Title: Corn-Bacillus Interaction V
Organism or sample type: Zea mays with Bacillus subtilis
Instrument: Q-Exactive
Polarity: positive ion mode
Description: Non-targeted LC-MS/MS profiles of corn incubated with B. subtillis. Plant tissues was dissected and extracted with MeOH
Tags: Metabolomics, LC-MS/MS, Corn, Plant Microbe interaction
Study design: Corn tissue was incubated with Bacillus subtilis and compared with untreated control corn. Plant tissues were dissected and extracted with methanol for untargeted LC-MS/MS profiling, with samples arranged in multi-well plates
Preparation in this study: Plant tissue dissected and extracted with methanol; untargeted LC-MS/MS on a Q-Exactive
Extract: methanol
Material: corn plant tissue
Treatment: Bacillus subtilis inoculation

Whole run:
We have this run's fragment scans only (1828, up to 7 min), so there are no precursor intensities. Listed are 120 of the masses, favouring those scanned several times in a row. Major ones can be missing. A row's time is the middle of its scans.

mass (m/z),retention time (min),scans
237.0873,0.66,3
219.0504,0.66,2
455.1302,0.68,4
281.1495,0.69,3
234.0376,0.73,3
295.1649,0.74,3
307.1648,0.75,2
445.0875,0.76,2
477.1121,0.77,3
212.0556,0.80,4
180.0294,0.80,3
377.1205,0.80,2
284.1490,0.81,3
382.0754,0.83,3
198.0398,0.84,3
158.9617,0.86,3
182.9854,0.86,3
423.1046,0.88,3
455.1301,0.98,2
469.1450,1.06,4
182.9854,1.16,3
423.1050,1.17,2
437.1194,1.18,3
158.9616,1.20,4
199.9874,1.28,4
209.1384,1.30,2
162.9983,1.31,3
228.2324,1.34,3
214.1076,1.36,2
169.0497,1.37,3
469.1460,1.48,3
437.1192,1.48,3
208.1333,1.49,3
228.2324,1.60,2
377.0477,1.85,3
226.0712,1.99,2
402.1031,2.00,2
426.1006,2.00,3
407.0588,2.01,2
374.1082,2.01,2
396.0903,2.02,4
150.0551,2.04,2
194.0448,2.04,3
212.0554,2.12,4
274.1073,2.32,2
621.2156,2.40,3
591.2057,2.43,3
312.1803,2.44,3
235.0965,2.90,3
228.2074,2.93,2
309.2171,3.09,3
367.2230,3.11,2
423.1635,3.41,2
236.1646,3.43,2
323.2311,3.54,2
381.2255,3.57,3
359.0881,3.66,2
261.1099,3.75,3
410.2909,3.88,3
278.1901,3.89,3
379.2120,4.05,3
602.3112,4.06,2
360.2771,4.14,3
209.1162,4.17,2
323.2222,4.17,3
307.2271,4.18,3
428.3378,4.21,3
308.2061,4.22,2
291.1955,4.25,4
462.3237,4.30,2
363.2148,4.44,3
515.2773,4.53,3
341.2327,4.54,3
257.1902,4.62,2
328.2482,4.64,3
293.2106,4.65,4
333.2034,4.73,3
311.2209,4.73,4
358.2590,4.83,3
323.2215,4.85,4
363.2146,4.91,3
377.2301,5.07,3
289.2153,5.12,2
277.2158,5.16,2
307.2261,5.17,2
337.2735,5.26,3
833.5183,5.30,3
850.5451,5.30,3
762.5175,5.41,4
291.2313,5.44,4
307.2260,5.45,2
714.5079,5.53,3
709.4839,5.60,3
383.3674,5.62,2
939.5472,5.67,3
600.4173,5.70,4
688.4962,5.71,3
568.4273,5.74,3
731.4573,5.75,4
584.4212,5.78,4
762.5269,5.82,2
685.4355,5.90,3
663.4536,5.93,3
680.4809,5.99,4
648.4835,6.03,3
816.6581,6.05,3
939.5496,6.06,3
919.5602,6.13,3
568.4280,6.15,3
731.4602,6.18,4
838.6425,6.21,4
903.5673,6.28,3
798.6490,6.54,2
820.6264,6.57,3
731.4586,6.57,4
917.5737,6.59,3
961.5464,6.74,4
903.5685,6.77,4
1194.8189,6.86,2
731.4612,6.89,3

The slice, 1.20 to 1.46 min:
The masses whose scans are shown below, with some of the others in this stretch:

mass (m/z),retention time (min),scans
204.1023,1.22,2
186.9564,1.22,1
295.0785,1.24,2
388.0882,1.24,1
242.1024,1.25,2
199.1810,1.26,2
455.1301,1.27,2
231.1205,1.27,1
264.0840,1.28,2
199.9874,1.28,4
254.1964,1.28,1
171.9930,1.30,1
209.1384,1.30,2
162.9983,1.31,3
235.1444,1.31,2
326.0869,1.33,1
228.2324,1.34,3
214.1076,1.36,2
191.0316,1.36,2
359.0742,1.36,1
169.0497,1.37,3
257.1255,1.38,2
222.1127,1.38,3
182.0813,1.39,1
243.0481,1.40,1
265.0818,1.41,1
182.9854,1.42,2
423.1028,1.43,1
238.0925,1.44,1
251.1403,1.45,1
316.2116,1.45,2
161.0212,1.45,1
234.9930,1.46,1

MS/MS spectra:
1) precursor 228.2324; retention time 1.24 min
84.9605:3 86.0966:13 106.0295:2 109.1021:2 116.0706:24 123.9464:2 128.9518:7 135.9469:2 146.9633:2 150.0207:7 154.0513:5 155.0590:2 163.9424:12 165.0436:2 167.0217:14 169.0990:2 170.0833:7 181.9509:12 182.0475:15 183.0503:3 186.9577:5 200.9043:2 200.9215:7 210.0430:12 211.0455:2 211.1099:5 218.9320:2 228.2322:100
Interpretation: Ion formula probably C14H30NO+. This scan alone may not settle the call.

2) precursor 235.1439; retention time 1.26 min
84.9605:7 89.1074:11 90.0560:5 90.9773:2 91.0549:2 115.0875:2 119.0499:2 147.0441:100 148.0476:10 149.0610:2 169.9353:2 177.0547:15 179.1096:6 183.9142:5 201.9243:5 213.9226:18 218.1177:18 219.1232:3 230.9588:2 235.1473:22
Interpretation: Likely Coumaroyl putrescin, NCCCCNC(=O)C=Cc1ccc(O)cc1 (C13H18N2O2, [M+H]+). Likely class: Cinnamic acids and derivatives.
Annotated peaks:
- 218.1177 C13H16NO2+ (NH3 lost)
- 147.0441 C9H7O2+ coumaroyl acylium
- 89.1074 C4H13N2+ from *NCCCCN
Chance of each structure for C13H18N2O2 [M+H]+:
- Coumaroyl putrescin, NCCCCNC(=O)C=Cc1ccc(O)cc1: 0.75
- other: 0.25

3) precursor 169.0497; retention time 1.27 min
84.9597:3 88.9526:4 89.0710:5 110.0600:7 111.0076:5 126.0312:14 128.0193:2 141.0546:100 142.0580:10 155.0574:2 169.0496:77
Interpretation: C8H9O4+; most likely C8H8O4 as [M+H]+. No structure assigned. Likely class: Organooxygen compounds.
Annotated peaks:
- 169.0496 precursor
- 141.0546 C7H9O3+ (CO lost)
- 126.0312 C6H6O3+•
- 111.0076 C5H3O3+ (C3H6O lost)

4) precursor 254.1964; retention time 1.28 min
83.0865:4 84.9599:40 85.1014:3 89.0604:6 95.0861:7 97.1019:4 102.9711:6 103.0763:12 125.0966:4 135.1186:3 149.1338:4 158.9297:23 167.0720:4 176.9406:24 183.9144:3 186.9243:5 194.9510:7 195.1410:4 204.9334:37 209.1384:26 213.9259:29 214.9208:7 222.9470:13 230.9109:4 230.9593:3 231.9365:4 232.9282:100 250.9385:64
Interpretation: Ion formula probably C11H28NO5+. This scan alone may not settle the call. Some main peaks are unassigned, so the spectrum may be mixed.

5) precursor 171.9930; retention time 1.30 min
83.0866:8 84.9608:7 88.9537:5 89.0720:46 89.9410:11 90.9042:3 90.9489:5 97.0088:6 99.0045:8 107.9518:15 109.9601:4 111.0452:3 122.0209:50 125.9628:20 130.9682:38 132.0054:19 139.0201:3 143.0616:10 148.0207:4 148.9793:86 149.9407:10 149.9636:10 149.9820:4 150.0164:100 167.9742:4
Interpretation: Reads as iron adduct ion (FeC4H8N2O2+). This scan alone may not settle the call.

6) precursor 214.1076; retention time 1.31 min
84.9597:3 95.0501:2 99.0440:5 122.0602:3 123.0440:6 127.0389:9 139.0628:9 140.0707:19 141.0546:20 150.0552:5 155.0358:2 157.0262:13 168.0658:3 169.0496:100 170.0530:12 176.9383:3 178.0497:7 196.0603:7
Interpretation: The ion is C10H16NO4+.
Annotated peaks:
- 169.0496 C8H9O4+ (C2H7N lost)
- 150.0552 C8H8NO2+
- 141.0546 C7H9O3+ (C3H7NO lost)
- 127.0389 C6H7O3+ (C4H9NO lost)
- 123.0440 C7H7O2+ (C3H9NO2 lost)
- 99.0440 C5H7O2+
Chance of each structure for C10H12O4 [M+NH4]+:
- Maltyl isobutyrate, Cc1occc(=O)c1OC(=O)C(C)C: 0.22
- other: 0.78

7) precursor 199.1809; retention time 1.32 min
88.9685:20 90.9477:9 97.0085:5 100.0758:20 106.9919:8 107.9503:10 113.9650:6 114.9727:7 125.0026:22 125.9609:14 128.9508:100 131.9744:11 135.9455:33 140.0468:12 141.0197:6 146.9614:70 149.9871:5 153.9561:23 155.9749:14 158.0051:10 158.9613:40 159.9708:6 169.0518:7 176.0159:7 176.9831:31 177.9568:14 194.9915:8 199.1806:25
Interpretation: Ion formula probably C11H23N2O+. The call may need more than this one scan. Some main peaks are unassigned, so the spectrum may be mixed.

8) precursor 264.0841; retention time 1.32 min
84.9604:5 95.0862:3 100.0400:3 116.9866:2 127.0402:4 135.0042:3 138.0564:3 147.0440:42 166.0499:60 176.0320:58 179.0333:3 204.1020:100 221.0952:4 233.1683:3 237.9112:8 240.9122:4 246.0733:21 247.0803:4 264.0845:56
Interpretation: C11H15NNaO5+; most likely C11H15NO5 as [M+Na]+. No structure assigned. Another ion of the same compound would help confirm this.
Annotated peaks:
- 264.0845 precursor
- 246.0733 C11H13NNaO4+ (H2O lost)
- 176.0320 C7H7NNaO3+ (C4H8O2 lost)
- 166.0499 C8H8NO3+ (C3H7NaO2 lost)
- 147.0440 C9H7O2+

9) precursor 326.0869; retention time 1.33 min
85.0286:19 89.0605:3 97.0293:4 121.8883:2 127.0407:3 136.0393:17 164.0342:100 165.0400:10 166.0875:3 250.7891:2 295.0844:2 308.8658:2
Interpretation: The ion is C14H16NO8+.
Annotated peaks:
- 164.0342 C8H6NO3+
- 136.0393 C7H6NO2+
- 97.0293 C5H5O2+
- 85.0286 C4H5O2+

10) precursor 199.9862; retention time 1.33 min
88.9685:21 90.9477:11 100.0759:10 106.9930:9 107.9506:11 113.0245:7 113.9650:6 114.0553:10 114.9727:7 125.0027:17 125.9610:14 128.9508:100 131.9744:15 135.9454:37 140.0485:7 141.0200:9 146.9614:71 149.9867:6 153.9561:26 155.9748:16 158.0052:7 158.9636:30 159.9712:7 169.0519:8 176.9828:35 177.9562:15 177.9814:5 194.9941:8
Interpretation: Reads as inorganic or metal-containing ion.

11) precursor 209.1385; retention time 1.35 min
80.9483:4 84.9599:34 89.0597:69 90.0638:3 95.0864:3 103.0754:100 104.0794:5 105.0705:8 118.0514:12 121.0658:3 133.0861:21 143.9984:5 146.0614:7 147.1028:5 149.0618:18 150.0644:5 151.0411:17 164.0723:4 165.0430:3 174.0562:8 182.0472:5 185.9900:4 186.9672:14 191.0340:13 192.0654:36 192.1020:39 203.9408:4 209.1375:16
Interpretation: [M+H]+ of C9H20O5; best candidate, uncertain: COCCOCCOCCOCCO. Likely class: Organooxygen compounds.
Annotated peaks:
- 209.1375 precursor
- 133.0861 C6H13O3+ (C3H8O2 lost)
- 105.0705 C8H9+
- 103.0754 C5H11O2+
- 89.0597 C4H9O2+
Chance of each structure for C9H20O5 [M+H]+:
- COCCOCCOCCOCCO: 0.68
- other: 0.32

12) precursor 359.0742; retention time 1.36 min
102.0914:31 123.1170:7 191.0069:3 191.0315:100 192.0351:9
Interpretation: Appears at about the same time as scan 3, and the two masses fit one molecule, C8H8O4, as [M+H]+ there and [2M+Na]+ here. So this ion is probably C16H16NaO8+.
Annotated peaks:
- 191.0315 C8H8NaO4+

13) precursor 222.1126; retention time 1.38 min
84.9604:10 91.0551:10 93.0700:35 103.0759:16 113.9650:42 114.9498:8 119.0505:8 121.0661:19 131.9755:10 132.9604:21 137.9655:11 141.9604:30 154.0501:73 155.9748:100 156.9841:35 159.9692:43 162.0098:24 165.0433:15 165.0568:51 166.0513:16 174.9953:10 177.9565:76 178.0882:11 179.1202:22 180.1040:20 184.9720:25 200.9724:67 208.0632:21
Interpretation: C12H16NO3+; most likely C12H15NO3 as [M+H]+. No structure assigned. Some main peaks are unassigned, so the spectrum may be mixed.

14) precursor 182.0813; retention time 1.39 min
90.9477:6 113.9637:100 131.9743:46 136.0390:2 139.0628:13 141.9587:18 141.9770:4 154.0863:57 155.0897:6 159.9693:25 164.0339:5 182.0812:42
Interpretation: Ion formula probably C9H12NO3+. Some main peaks are unassigned, so the spectrum may be mixed.

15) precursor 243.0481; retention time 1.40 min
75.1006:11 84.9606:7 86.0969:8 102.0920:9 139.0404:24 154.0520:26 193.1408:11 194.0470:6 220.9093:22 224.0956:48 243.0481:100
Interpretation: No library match. Formula: undetermined.

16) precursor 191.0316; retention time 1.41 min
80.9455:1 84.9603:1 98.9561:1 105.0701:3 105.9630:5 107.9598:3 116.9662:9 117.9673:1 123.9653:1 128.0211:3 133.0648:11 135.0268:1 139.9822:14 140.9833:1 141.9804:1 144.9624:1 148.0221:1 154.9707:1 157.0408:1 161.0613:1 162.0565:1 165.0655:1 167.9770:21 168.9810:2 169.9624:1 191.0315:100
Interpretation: Comes out with scan 3, and the two masses fit one molecule, C8H8O4, as [M+H]+ there and [M+Na]+ here. That would make the ion C8H8NaO4+.

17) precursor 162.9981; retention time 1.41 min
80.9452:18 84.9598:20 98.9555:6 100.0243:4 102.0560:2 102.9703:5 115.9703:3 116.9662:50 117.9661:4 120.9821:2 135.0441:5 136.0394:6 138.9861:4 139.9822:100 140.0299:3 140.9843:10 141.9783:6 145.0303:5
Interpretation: Reads as inorganic or metal-containing ion.

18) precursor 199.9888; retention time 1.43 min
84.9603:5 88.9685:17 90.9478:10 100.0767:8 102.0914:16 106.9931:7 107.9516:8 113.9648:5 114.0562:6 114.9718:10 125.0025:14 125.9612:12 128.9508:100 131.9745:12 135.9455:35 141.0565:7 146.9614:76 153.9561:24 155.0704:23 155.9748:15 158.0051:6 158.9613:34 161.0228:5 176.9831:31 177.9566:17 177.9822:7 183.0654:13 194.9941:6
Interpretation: Reads as inorganic or metal-containing ion.

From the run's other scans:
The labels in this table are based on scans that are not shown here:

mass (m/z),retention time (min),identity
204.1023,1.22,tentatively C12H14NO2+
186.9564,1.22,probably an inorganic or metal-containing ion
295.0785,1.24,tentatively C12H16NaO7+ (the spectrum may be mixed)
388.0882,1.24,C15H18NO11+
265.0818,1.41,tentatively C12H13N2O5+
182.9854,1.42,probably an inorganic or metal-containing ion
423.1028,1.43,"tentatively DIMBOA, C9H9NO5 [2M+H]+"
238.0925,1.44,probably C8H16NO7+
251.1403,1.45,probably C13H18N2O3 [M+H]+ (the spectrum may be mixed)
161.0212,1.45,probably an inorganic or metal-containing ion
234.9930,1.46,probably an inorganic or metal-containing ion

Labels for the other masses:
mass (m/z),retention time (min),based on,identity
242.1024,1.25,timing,probably [M+H]+ of the molecule that gives 264.0840 (C11H15NO5)
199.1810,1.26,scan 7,tentatively C11H23N2O+ (the spectrum may be mixed)
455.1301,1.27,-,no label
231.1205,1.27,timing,"probably [M+Na]+ of the molecule that gives 209.1384 (tentatively COCCOCCOCCOCCO), usually a lab contaminant"
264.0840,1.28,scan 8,probably C11H15NO5 [M+Na]+
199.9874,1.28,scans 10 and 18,probably an inorganic or metal-containing ion
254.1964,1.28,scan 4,tentatively C11H28NO5+ (the spectrum may be mixed)
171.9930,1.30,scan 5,probably an iron adduct ion
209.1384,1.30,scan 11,"tentatively COCCOCCOCCOCCO, C9H20O5 [M+H]+, usually a lab contaminant"
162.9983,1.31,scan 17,probably an inorganic or metal-containing ion
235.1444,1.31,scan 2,"likely Coumaroyl putrescin, C13H18N2O2 [M+H]+"
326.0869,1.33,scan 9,C14H16NO8+
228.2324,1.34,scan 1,tentatively C14H30NO+
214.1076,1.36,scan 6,C10H16NO4+
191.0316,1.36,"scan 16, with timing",probably [M+Na]+ of the molecule that gives 169.0497 (C8H8O4)
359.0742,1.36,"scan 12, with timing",probably [2M+Na]+ of the molecule that gives 169.0497 (C8H8O4)
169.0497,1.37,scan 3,probably C8H8O4 [M+H]+
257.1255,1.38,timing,probably [M+Na]+ of the molecule that gives 235.1444 (likely Coumaroyl putrescin)
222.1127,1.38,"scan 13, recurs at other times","probably C12H15NO3 [M+H]+ (the spectrum may be mixed) (perhaps background, or a peak's tail)"
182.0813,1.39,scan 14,tentatively C9H12NO3+ (the spectrum may be mixed)
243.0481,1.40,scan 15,no label
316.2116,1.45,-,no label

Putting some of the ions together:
- At 1.28 min, 2 masses probably come from one molecule, C11H15NO5: 264.0840 [M+Na]+ and 242.1024 [M+H]+.
- At 1.30 min, 2 masses probably come from one molecule, tentatively COCCOCCOCCOCCO (C9H20O5), usually a lab contaminant: 209.1384 [M+H]+ and 231.1205 [M+Na]+.
- At 1.31 min, 2 masses probably come from one molecule, likely Coumaroyl putrescin (C13H18N2O2): 235.1444 [M+H]+ and 257.1255 [M+Na]+.
- At 1.37 min, 3 masses probably come from one molecule, C8H8O4: 169.0497 [M+H]+, 191.0316 [M+Na]+ and 359.0742 [2M+Na]+.